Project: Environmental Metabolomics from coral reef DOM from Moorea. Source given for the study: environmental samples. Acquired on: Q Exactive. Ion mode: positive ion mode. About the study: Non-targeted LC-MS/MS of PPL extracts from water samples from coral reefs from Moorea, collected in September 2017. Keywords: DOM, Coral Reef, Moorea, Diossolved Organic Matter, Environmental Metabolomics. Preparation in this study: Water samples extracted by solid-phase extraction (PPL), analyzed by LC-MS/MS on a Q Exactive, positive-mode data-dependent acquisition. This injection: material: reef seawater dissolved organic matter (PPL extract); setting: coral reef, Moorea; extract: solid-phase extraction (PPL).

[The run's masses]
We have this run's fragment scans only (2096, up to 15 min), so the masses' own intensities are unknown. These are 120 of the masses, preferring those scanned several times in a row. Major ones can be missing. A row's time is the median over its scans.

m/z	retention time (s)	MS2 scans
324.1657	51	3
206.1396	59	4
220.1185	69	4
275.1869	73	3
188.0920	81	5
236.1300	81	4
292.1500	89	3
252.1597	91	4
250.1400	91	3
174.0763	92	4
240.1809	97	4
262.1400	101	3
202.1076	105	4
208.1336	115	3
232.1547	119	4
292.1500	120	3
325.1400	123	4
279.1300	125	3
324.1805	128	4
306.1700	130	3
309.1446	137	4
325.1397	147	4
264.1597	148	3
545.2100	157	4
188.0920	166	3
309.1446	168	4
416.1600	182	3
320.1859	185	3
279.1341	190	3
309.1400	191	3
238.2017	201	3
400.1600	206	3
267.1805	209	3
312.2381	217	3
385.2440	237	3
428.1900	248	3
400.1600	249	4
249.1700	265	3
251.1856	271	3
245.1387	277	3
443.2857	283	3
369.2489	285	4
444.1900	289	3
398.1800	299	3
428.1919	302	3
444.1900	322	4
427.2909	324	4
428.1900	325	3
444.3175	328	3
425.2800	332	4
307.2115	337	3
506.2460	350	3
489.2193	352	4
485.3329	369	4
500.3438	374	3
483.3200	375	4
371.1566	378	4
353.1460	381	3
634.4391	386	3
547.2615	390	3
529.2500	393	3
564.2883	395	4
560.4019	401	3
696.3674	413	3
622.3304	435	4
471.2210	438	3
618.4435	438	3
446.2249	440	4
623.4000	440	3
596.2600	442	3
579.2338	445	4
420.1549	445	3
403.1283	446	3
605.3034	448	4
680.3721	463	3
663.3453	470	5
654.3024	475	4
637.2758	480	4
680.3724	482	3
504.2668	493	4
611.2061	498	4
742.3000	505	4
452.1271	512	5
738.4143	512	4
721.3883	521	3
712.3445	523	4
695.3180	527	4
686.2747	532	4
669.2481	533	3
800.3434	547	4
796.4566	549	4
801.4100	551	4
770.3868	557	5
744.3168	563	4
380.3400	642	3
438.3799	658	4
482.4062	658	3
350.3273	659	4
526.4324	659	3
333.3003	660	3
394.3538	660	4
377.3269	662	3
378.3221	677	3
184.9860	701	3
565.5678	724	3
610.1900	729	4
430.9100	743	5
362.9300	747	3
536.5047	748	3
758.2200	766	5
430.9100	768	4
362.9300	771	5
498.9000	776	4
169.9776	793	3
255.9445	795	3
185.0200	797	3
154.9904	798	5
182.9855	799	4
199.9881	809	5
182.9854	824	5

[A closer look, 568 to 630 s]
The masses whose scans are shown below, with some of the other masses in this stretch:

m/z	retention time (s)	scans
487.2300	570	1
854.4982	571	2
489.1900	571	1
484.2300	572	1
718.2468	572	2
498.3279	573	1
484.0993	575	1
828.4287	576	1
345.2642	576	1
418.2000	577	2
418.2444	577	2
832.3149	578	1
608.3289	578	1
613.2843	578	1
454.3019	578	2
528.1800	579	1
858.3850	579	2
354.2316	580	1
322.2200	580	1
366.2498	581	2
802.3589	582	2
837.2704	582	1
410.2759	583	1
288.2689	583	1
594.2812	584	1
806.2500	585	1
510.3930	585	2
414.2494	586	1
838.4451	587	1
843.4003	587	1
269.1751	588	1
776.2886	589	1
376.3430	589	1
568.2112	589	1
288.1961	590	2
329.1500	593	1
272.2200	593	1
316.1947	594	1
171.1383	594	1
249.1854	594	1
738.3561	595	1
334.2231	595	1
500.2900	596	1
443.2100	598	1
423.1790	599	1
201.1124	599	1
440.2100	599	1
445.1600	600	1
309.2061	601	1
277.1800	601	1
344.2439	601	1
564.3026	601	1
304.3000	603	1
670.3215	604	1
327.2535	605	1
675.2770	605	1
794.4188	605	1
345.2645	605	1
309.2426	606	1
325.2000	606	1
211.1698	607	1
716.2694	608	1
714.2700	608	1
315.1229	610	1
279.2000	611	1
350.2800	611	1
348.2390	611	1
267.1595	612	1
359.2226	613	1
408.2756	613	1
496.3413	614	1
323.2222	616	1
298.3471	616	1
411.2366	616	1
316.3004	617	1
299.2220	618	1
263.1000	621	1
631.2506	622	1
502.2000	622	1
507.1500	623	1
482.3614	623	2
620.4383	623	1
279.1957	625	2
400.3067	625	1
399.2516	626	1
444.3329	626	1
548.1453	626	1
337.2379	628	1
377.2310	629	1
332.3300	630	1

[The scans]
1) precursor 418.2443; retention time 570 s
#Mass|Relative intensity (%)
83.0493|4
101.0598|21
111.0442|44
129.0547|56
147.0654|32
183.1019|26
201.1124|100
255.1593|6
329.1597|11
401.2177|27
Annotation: Composition C20H36NO8+; not identified further.
Annotated peaks: 83.0493 = C5H7O+ | 101.0598 = C5H9O2+ | 111.0442 = C6H7O2+ | 129.0547 = C6H9O3+ | 147.0654 = C6H11O4+ | 183.1019 = C10H15O3+ | 201.1124 = C10H17O4+ | 255.1593 = C14H23O4+ | 329.1597 = C16H25O7+ | 401.2177 = C20H33O8+

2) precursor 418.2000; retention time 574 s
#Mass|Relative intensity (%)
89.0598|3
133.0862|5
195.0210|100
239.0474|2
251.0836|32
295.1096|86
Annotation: Best ion formula, uncertain: C21H33KNO5+. Another ion of the same compound would help confirm this. Much of the strong signal is not assigned to this ion.

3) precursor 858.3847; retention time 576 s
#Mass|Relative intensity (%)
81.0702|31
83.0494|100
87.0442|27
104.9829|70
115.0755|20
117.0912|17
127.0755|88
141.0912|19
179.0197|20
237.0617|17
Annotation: Fragments with one fitting formula: 141.0912 C8H13O2+, 127.0755 C7H11O2+, 117.0912 C6H13O2+, 115.0755 C6H11O2+, 87.0442 C4H7O2+, 83.0494 C5H7O+, 81.0702 C6H9+.

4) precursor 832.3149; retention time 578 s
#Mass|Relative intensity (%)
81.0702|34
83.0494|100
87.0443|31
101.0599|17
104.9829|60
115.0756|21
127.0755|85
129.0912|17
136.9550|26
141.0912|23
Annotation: Fragments with one fitting formula: 141.0912 C8H13O2+, 129.0912 C7H13O2+, 127.0755 C7H11O2+, 115.0756 C6H11O2+, 101.0599 C5H9O2+, 87.0443 C4H7O2+, 83.0494 C5H7O+, 81.0702 C6H9+.

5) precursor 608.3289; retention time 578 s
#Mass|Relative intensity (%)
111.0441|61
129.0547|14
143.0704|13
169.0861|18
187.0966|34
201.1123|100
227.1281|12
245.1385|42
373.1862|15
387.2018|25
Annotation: C28H50NO13+; most likely C28H46O13 as [M+NH4]+. No structure assigned.
Annotated peaks: 111.0441 = C6H7O2+ | 129.0547 = C6H9O3+ | 143.0704 = C7H11O3+ | 169.0861 = C9H13O3+ | 187.0966 = C9H15O4+ | 201.1123 = C10H17O4+ | 227.1281 = C12H19O4+ | 245.1385 = C12H21O5+ | 373.1862 = C18H29O8+ | 387.2018 = C19H31O8+

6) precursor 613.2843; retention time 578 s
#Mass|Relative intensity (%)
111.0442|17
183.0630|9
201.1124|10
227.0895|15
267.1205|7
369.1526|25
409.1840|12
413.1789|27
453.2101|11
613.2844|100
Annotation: Comes out with scan 5, and together they fit one molecule, C28H46O13, as [M+NH4]+ there and [M+Na]+ here. That would make the ion C28H46NaO13+.
Annotated peaks: 111.0442 = C6H7O2+ | 183.0630 = C7H12NaO4+ | 201.1124 = C10H17O4+ | 227.0895 = C9H16NaO5+ | 267.1205 = C12H20NaO5+ | 369.1526 = C16H26NaO8+ | 409.1840 = C19H30NaO8+ | 413.1789 = C18H30NaO9+ | 453.2101 = C21H34NaO9+ | 613.2844 = C28H46NaO13+ precursor

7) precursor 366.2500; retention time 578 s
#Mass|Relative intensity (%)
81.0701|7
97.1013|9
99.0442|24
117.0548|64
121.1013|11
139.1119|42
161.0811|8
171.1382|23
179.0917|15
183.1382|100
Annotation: C17H36NO7+; most likely C17H32O7 as [M+NH4]+. No structure assigned. Likely class: Carboxylic acids and derivatives.
Annotated peaks: 81.0701 = C6H9+ | 97.1013 = C7H13+ | 99.0442 = C5H7O2+ | 117.0548 = C5H9O3+ | 121.1013 = C9H13+ | 139.1119 = C9H15O+ | 161.0811 = C7H13O4+ | 171.1382 = C10H19O2+ | 179.0917 = C7H15O5+ | 183.1382 = C11H19O2+

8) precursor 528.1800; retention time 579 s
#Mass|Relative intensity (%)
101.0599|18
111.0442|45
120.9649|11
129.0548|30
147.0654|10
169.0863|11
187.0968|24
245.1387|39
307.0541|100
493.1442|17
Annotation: C21H39BrNO9+; most likely C21H35BrO9 as [M+NH4]+. No structure assigned.
Annotated peaks: 101.0599 = C5H9O2+ | 111.0442 = C6H7O2+ | 120.9649 = C3H6Br+ | 129.0548 = C6H9O3+ | 147.0654 = C6H11O4+ | 169.0863 = C9H13O3+ | 187.0968 = C9H15O4+ | 245.1387 = C12H21O5+ | 307.0541 = C12H20BrO4+ | 493.1442 = C21H34BrO8+

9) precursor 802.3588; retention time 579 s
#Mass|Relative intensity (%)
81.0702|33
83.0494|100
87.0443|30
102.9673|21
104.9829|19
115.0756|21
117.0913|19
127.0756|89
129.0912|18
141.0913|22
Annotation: Fragments with one fitting formula: 141.0913 C8H13O2+, 129.0912 C7H13O2+, 127.0756 C7H11O2+, 117.0913 C6H13O2+, 115.0756 C6H11O2+, 87.0443 C4H7O2+, 83.0494 C5H7O+, 81.0702 C6H9+.

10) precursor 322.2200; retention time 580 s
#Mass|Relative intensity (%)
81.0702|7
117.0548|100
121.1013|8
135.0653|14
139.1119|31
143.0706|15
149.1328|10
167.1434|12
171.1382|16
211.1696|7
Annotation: Fragments with one fitting formula: 167.1434 C11H19O+, 149.1328 C11H17+, 139.1119 C9H15O+, 121.1013 C9H13+, 117.0548 C5H9O3+, 81.0702 C6H9+.

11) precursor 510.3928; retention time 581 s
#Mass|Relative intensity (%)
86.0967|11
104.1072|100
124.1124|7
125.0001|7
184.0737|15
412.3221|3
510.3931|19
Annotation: Likely the lipid LPC O-18:0 (C26H56NO6P, [M+H]+).
Annotated peaks: 86.0967 = C5H12N+ | 104.1072 = C5H14NO+ | 124.1124 = C8H14N+ | 125.0001 = C2H6O4P+ | 184.0737 = C5H15NO4P+ | 510.3931 = C26H57NO6P+ precursor

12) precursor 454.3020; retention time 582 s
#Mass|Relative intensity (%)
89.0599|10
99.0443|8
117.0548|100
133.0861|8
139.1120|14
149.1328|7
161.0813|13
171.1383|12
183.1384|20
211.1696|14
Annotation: C21H44NO9+; most likely C21H40O9 as [M+NH4]+. No structure assigned.
Ranked candidates for C21H40O9 [M+NH4]+: COC(=O)CCCCCCCCOCCOCCOCCOCCOCC(=O)OC (in silico): 0.15 | none of these: 0.85
Annotated peaks: 89.0599 = C4H9O2+ | 99.0443 = C5H7O2+ | 117.0548 = C5H9O3+ | 133.0861 = C6H13O3+ | 139.1120 = C9H15O+ | 149.1328 = C11H17+ | 161.0813 = C7H13O4+ | 171.1383 = C10H19O2+ | 183.1384 = C11H19O2+ | 211.1696 = C13H23O2+

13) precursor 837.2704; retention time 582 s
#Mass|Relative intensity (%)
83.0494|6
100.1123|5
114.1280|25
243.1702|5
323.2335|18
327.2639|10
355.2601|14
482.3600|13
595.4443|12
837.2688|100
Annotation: Fragments with one fitting formula: 114.1280 C7H16N+, 100.1123 C6H14N+, 83.0494 C5H7O+.

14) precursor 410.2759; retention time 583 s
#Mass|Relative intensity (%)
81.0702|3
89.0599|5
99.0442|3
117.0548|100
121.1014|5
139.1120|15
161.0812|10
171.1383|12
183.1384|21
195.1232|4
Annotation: C19H40NO8+; most likely C19H36O8 as [M+NH4]+. No structure assigned.
Annotated peaks: 89.0599 = C4H9O2+ | 117.0548 = C5H9O3+ | 121.1014 = C9H13+ | 139.1120 = C9H15O+ | 161.0812 = C7H13O4+ | 171.1383 = C10H19O2+ | 183.1384 = C11H19O2+

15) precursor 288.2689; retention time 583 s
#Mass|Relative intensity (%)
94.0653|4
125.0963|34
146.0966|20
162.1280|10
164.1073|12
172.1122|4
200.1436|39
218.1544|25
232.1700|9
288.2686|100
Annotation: Fragments with one fitting formula: 162.1280 C11H16N+, 146.0966 C10H12N+, 94.0653 C6H8N+.

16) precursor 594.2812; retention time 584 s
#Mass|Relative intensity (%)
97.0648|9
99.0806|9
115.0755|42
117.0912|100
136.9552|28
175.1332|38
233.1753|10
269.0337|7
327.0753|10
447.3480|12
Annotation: Fragments with one fitting formula: 117.0912 C6H13O2+, 115.0755 C6H11O2+, 99.0806 C6H11O+, 97.0648 C6H9O+.

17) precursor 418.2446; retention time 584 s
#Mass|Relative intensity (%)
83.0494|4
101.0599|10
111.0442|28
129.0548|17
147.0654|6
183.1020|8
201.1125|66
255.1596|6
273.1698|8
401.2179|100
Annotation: Composition C20H36NO8+; not identified further. Likely class: Carboxylic acids and derivatives.
Annotated peaks: 83.0494 = C5H7O+ | 101.0599 = C5H9O2+ | 111.0442 = C6H7O2+ | 129.0548 = C6H9O3+ | 147.0654 = C6H11O4+ | 183.1020 = C10H15O3+ | 201.1125 = C10H17O4+ | 255.1596 = C14H23O4+ | 273.1698 = C14H25O5+ | 401.2179 = C20H33O8+

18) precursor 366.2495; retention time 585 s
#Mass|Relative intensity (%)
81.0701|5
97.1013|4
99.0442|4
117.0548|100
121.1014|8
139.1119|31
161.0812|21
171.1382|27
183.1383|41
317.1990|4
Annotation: C17H36NO7+; most likely C17H32O7 as [M+NH4]+. No structure assigned. Likely class: Carboxylic acids and derivatives.
Annotated peaks: 81.0701 = C6H9+ | 99.0442 = C5H7O2+ | 117.0548 = C5H9O3+ | 121.1014 = C9H13+ | 139.1119 = C9H15O+ | 161.0812 = C7H13O4+ | 171.1382 = C10H19O2+ | 183.1383 = C11H19O2+

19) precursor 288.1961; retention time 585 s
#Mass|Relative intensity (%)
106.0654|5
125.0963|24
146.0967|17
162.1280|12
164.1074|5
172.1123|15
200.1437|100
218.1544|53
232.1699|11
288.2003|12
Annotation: Composition C18H26NO2+; not identified further.
Annotated peaks: 106.0654 = C7H8N+ | 125.0963 = C8H13O+ | 146.0967 = C10H12N+ | 162.1280 = C11H16N+ | 164.1074 = C10H14NO+ | 172.1123 = C12H14N+ | 200.1437 = C14H18N+ | 218.1544 = C14H20NO+ | 232.1699 = C15H22NO+

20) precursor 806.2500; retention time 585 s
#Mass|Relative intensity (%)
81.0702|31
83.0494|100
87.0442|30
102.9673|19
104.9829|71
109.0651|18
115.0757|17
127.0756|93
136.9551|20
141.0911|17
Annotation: Fragments with one fitting formula: 141.0911 C8H13O2+, 127.0756 C7H11O2+, 115.0757 C6H11O2+, 109.0651 C7H9O+, 87.0442 C4H7O2+, 83.0494 C5H7O+, 81.0702 C6H9+.

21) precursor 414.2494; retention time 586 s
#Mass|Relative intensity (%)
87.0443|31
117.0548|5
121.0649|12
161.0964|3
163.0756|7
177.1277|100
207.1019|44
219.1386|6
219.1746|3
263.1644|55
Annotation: C21H36NO7+; most likely C21H32O7 as [M+NH4]+. No structure assigned. Likely class: Benzene and substituted derivatives.
Annotated peaks: 87.0443 = C4H7O2+ | 117.0548 = C5H9O3+ | 121.0649 = C8H9O+ | 163.0756 = C10H11O2+ | 177.1277 = C12H17O+ | 207.1019 = C12H15O3+ | 219.1386 = C14H19O2+ | 263.1644 = C16H23O3+

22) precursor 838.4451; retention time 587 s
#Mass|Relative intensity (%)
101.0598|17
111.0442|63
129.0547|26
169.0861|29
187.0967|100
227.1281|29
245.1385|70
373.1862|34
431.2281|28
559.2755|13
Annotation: C39H68NO18+; most likely C39H64O18 as [M+NH4]+. No structure assigned.
Annotated peaks: 101.0598 = C5H9O2+ | 111.0442 = C6H7O2+ | 129.0547 = C6H9O3+ | 169.0861 = C9H13O3+ | 187.0967 = C9H15O4+ | 227.1281 = C12H19O4+ | 245.1385 = C12H21O5+ | 373.1862 = C18H29O8+ | 431.2281 = C21H35O9+ | 559.2755 = C27H43O12+

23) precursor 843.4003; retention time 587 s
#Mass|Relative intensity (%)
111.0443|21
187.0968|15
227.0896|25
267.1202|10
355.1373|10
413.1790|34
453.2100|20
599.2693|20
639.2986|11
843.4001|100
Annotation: Comes out with scan 22, and the two masses fit one molecule, C39H64O18, as [M+NH4]+ there and [M+Na]+ here. The ion is then C39H64NaO18+.
Annotated peaks: 111.0443 = C6H7O2+ | 187.0968 = C9H15O4+ | 227.0896 = C9H16NaO5+ | 267.1202 = C12H20NaO5+ | 355.1373 = C15H24NaO8+ | 413.1790 = C18H30NaO9+ | 453.2100 = C21H34NaO9+ | 639.2986 = C30H48NaO13+ | 843.4001 = C39H64NaO18+ precursor

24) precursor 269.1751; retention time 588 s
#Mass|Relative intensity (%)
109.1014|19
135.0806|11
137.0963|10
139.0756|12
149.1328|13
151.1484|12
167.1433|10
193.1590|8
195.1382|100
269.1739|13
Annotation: C15H25O4+; most likely C15H24O4 as [M+H]+. No structure assigned.
Annotated peaks: 109.1014 = C8H13+ | 135.0806 = C9H11O+ | 137.0963 = C9H13O+ | 139.0756 = C8H11O2+ | 149.1328 = C11H17+ | 151.1484 = C11H19+ | 167.1433 = C11H19O+ | 193.1590 = C13H21O+ | 195.1382 = C12H19O2+ | 269.1739 = C15H25O4+ precursor

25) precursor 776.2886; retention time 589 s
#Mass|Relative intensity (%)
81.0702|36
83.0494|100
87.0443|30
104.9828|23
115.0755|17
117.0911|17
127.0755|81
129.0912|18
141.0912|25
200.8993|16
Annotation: Fragments with one fitting formula: 141.0912 C8H13O2+, 129.0912 C7H13O2+, 127.0755 C7H11O2+, 117.0911 C6H13O2+, 115.0755 C6H11O2+, 87.0443 C4H7O2+, 83.0494 C5H7O+, 81.0702 C6H9+.

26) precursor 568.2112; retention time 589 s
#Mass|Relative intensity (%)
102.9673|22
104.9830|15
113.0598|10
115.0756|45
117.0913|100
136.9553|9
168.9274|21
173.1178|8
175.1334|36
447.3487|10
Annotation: Fragments with one fitting formula: 173.1178 C9H17O3+, 117.0913 C6H13O2+, 115.0756 C6H11O2+, 113.0598 C6H9O2+.

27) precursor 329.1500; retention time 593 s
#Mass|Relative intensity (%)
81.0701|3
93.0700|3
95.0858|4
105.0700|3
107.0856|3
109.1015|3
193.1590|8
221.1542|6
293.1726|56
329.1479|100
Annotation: Neutral losses: HCl to 293.1726. Fragments with one fitting formula: 109.1015 C8H13+, 107.0856 C8H11+, 105.0700 C8H9+, 95.0858 C7H11+, 93.0700 C7H9+, 81.0701 C6H9+.

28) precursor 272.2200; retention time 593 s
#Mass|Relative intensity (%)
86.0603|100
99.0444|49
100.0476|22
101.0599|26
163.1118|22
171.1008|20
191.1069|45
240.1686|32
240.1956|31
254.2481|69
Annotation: No annotation.

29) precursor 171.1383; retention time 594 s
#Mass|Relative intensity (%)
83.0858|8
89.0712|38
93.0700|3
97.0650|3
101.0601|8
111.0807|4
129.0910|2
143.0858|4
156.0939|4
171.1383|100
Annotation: C10H19O2+; most likely C10H18O2 as [M+H]+. No structure assigned.

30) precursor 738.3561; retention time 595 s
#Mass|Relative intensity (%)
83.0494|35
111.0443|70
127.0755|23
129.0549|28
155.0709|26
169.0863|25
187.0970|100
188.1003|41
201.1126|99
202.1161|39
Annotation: Composition C33H56NO17+; not identified further. Likely class: Carboxylic acids and derivatives. A better scan would help confirm this.
Annotated peaks: 83.0494 = C5H7O+ | 111.0443 = C6H7O2+ | 127.0755 = C7H11O2+ | 129.0549 = C6H9O3+ | 155.0709 = C8H11O3+ | 169.0863 = C9H13O3+ | 187.0970 = C9H15O4+ | 201.1126 = C10H17O4+

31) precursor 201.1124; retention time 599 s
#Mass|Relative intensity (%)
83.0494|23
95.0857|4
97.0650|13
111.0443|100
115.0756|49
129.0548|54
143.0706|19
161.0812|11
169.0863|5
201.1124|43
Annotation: Composition C10H17O4+; not identified further.
Annotated peaks: 83.0494 = C5H7O+ | 97.0650 = C6H9O+ | 111.0443 = C6H7O2+ | 115.0756 = C6H11O2+ | 129.0548 = C6H9O3+ | 143.0706 = C7H11O3+ | 161.0812 = C7H13O4+ | 169.0863 = C9H13O3+ | 201.1124 = C10H17O4+ precursor

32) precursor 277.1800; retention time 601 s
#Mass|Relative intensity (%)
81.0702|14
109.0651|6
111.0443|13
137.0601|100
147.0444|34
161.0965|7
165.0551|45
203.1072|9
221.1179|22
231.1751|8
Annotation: Composition C17H25O3+; not identified further.
Annotated peaks: 81.0702 = C6H9+ | 109.0651 = C7H9O+ | 111.0443 = C6H7O2+ | 137.0601 = C8H9O2+ | 147.0444 = C9H7O2+ | 161.0965 = C11H13O+ | 165.0551 = C9H9O3+ | 203.1072 = C13H15O2+ | 221.1179 = C13H17O3+ | 231.1751 = C16H23O+

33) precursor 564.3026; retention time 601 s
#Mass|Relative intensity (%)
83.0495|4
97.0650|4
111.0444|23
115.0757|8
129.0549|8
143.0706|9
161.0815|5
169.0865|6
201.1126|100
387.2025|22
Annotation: Composition C26H46NO12+; not identified further. Likely class: Carboxylic acids and derivatives.
Annotated peaks: 83.0495 = C5H7O+ | 97.0650 = C6H9O+ | 111.0444 = C6H7O2+ | 115.0757 = C6H11O2+ | 129.0549 = C6H9O3+ | 143.0706 = C7H11O3+ | 161.0815 = C7H13O4+ | 169.0865 = C9H13O3+ | 201.1126 = C10H17O4+ | 387.2025 = C19H31O8+

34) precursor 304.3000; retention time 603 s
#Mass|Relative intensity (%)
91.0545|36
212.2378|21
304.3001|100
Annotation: Benzododecinium, CCCCCCCCCCCC[N+](C)(C)Cc1ccccc1 or a close isomer (C21H38N, [M]+). Likely class: Benzene and substituted derivatives.
Annotated peaks: 91.0545 = C7H7+ | 212.2378 = C14H30N+ | 304.3001 = C21H38N+ precursor

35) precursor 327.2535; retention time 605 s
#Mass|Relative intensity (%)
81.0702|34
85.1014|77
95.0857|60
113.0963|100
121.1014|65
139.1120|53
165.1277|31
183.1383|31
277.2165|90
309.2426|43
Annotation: C19H35O4+; most likely C19H34O4 as [M+H]+. No structure assigned. Likely class: Fatty Acyls.
Annotated peaks: 81.0702 = C6H9+ | 85.1014 = C6H13+ | 95.0857 = C7H11+ | 113.0963 = C7H13O+ | 121.1014 = C9H13+ | 139.1120 = C9H15O+ | 165.1277 = C11H17O+ | 183.1383 = C11H19O2+ | 277.2165 = C18H29O2+ | 309.2426 = C19H33O3+

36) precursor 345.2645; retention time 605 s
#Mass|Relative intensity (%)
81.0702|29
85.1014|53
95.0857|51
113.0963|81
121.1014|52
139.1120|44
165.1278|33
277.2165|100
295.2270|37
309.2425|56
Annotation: A weak lead: FA 18:1;O3 methyl ester, C19H36O5, [M+H]+.
Annotated peaks: 81.0702 = C6H9+ | 85.1014 = C6H13+ | 95.0857 = C7H11+ | 113.0963 = C7H13O+ | 121.1014 = C9H13+ | 139.1120 = C9H15O+ | 165.1278 = C11H17O+ | 277.2165 = C18H29O2+ | 295.2270 = C18H31O3+ | 309.2425 = C19H33O3+

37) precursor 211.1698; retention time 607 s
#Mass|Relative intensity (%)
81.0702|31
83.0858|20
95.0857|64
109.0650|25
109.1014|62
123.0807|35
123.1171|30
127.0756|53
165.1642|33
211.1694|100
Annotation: C13H23O2+; most likely C13H22O2 as [M+H]+. No structure assigned.
Annotated peaks: 81.0702 = C6H9+ | 83.0858 = C6H11+ | 95.0857 = C7H11+ | 109.0650 = C7H9O+ | 109.1014 = C8H13+ | 123.0807 = C8H11O+ | 123.1171 = C9H15+ | 127.0756 = C7H11O2+ | 165.1642 = C12H21+ | 211.1694 = C13H23O2+ precursor

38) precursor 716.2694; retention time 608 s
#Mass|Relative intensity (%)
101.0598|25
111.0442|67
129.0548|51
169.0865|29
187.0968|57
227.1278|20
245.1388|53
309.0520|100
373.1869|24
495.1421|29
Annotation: Fragments with one fitting formula: 169.0865 C9H13O3+, 129.0548 C6H9O3+, 111.0442 C6H7O2+, 101.0598 C5H9O2+. Formula candidates: C37H43NNaO12+ 0.16.

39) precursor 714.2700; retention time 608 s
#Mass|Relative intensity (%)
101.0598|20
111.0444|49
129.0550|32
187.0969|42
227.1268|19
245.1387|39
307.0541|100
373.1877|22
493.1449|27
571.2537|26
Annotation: Fragments with one fitting formula: 129.0550 C6H9O3+, 111.0444 C6H7O2+, 101.0598 C5H9O2+.

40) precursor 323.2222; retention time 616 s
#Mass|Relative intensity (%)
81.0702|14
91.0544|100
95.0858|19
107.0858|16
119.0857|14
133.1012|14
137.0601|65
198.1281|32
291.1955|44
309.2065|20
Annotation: Composition C19H31O4+; not identified further.
Annotated peaks: 81.0702 = C6H9+ | 91.0544 = C7H7+ | 95.0858 = C7H11+ | 107.0858 = C8H11+ | 119.0857 = C9H11+ | 133.1012 = C10H13+ | 137.0601 = C8H9O2+ | 291.1955 = C18H27O3+ | 309.2065 = C18H29O4+

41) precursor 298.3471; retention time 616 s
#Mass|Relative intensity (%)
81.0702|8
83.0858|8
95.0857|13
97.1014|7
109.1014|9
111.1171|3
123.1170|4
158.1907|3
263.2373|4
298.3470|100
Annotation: Best ion formula, uncertain: C20H44N+.

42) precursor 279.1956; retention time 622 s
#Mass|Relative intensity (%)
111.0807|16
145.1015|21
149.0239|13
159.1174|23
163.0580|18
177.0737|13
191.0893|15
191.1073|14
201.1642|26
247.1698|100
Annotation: Composition C17H27O3+; not identified further.
Annotated peaks: 111.0807 = C7H11O+ | 145.1015 = C11H13+ | 159.1174 = C12H15+ | 191.1073 = C12H15O2+ | 201.1642 = C15H21+ | 247.1698 = C16H23O2+

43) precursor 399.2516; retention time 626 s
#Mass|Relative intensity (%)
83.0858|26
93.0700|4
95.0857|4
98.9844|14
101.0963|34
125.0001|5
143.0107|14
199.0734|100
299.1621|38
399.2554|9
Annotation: Level 3: C18H39O7P | [M+H]+ | Tri(butoxyethyl)phosphate or isomer | CCCCOCCOP(=O)(OCCOCCCC)OCCOCCCC. Compound class: Organic acids and derivatives / Organic phosphoric acids and derivatives.
Annotated peaks: 83.0858 = C6H11+ | 98.9844 = H4O4P+ | 101.0963 = C6H13O+ | 125.0001 = C2H6O4P+ | 143.0107 = C2H8O5P+ | 199.0734 = C6H16O5P+ | 299.1621 = C12H28O6P+ | 399.2554 = C18H40O7P+ precursor

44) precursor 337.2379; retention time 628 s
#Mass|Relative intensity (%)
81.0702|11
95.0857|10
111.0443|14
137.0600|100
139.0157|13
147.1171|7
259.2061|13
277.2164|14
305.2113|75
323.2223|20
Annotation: C20H33O4+; most likely C20H32O4 as [M+H]+. No structure assigned.
Annotated peaks: 81.0702 = C6H9+ | 95.0857 = C7H11+ | 111.0443 = C6H7O2+ | 137.0600 = C8H9O2+ | 147.1171 = C11H15+ | 259.2061 = C18H27O+ | 277.2164 = C18H29O2+ | 305.2113 = C19H29O3+ | 323.2223 = C19H31O4+

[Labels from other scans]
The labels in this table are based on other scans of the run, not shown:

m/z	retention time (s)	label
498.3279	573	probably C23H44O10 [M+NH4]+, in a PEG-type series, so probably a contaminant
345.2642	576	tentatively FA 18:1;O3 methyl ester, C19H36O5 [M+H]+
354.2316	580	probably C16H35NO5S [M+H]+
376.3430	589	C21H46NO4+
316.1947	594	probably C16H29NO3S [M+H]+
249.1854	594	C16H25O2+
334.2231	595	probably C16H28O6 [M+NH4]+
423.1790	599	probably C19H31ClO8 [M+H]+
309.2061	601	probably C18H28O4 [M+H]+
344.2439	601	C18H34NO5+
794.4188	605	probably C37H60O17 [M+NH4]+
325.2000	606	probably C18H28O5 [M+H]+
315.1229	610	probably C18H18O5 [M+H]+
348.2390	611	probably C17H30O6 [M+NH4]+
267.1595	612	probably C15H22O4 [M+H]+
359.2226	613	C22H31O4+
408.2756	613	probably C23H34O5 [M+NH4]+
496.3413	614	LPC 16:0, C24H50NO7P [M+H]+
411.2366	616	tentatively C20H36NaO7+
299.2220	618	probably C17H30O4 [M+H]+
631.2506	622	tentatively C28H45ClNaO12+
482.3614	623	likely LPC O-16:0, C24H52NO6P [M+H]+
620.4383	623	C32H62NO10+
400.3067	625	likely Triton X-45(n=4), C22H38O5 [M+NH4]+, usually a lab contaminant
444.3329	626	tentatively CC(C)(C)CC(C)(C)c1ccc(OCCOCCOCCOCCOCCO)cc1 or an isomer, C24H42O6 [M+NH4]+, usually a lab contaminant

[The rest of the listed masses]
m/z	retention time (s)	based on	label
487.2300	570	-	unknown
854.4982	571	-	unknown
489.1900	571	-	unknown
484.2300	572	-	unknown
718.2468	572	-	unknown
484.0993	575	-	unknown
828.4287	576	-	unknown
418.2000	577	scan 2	tentatively C21H33KNO5+ (the spectrum may be mixed)
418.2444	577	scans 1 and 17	C20H36NO8+
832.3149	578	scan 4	unknown
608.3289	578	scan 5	probably C28H46O13 [M+NH4]+
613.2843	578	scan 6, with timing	probably [M+Na]+ of the molecule that gives 608.3289 (C28H46O13)
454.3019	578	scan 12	probably C21H40O9 [M+NH4]+, in a PEG-type series, so probably a contaminant
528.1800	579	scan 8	probably C21H35BrO9 [M+NH4]+
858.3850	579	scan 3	unknown
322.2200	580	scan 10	unknown
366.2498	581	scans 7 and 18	probably C17H32O7 [M+NH4]+, in a PEG-type series, so probably a contaminant
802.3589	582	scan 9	unknown
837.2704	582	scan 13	unknown
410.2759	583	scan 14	probably C19H36O8 [M+NH4]+, in a PEG-type series, so probably a contaminant
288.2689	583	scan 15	unknown
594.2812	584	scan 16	unknown
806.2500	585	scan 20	unknown
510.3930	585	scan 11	likely LPC O-18:0, C26H56NO6P [M+H]+
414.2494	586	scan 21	probably C21H32O7 [M+NH4]+
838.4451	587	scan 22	probably C39H64O18 [M+NH4]+
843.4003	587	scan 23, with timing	probably [M+Na]+ of the molecule that gives 838.4451 (C39H64O18)
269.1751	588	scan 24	probably C15H24O4 [M+H]+
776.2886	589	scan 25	unknown
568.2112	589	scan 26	unknown
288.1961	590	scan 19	C18H26NO2+
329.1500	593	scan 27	unknown
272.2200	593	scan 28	unknown
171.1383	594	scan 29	probably C10H18O2 [M+H]+
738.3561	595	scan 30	probably C33H56NO17+
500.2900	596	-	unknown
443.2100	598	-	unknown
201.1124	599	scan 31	C10H17O4+
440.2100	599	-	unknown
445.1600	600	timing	probably [M+Na]+ of the molecule that gives 423.1790 (C19H31ClO8)
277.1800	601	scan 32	C17H25O3+
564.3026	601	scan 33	C26H46NO12+
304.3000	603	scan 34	Benzododecinium or an isomer, C21H38N [M]+, usually a lab contaminant
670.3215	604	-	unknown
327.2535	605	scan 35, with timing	probably [M+H-H2O]+ of the molecule that gives 345.2645 (tentatively FA 18:1;O3 methyl ester)
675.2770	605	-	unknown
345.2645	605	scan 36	tentatively FA 18:1;O3 methyl ester, C19H36O5 [M+H]+
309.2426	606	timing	probably [M+H-2H2O]+ of the molecule that gives 345.2645 (tentatively FA 18:1;O3 methyl ester)
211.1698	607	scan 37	probably C13H22O2 [M+H]+
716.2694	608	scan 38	unknown
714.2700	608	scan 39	unknown
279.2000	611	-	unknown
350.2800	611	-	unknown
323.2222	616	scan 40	C19H31O4+
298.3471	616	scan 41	tentatively C20H44N+
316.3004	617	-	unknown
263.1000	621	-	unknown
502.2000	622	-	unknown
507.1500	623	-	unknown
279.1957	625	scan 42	C17H27O3+
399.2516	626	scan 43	tentatively Tri(butoxyethyl)phosphate or an isomer, C18H39O7P [M+H]+, usually a lab contaminant
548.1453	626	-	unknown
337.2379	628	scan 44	probably C20H32O4 [M+H]+
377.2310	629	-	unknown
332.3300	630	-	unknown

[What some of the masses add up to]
- At 578 s, 2 masses probably come from one molecule, C28H46O13: 608.3289 [M+NH4]+ and 613.2843 [M+Na]+.
- At 587 s, 2 masses probably come from one molecule, C39H64O18: 838.4451 [M+NH4]+ and 843.4003 [M+Na]+.
- At 599 s, 2 masses probably come from one molecule, C19H31ClO8: 423.1790 [M+H]+ and 445.1600 [M+Na]+.
- At 605 s, 3 masses probably come from one molecule, tentatively FA 18:1;O3 methyl ester (C19H36O5): 345.2645 [M+H]+, 327.2535 [M+H-H2O]+ and 309.2426 [M+H-2H2O]+.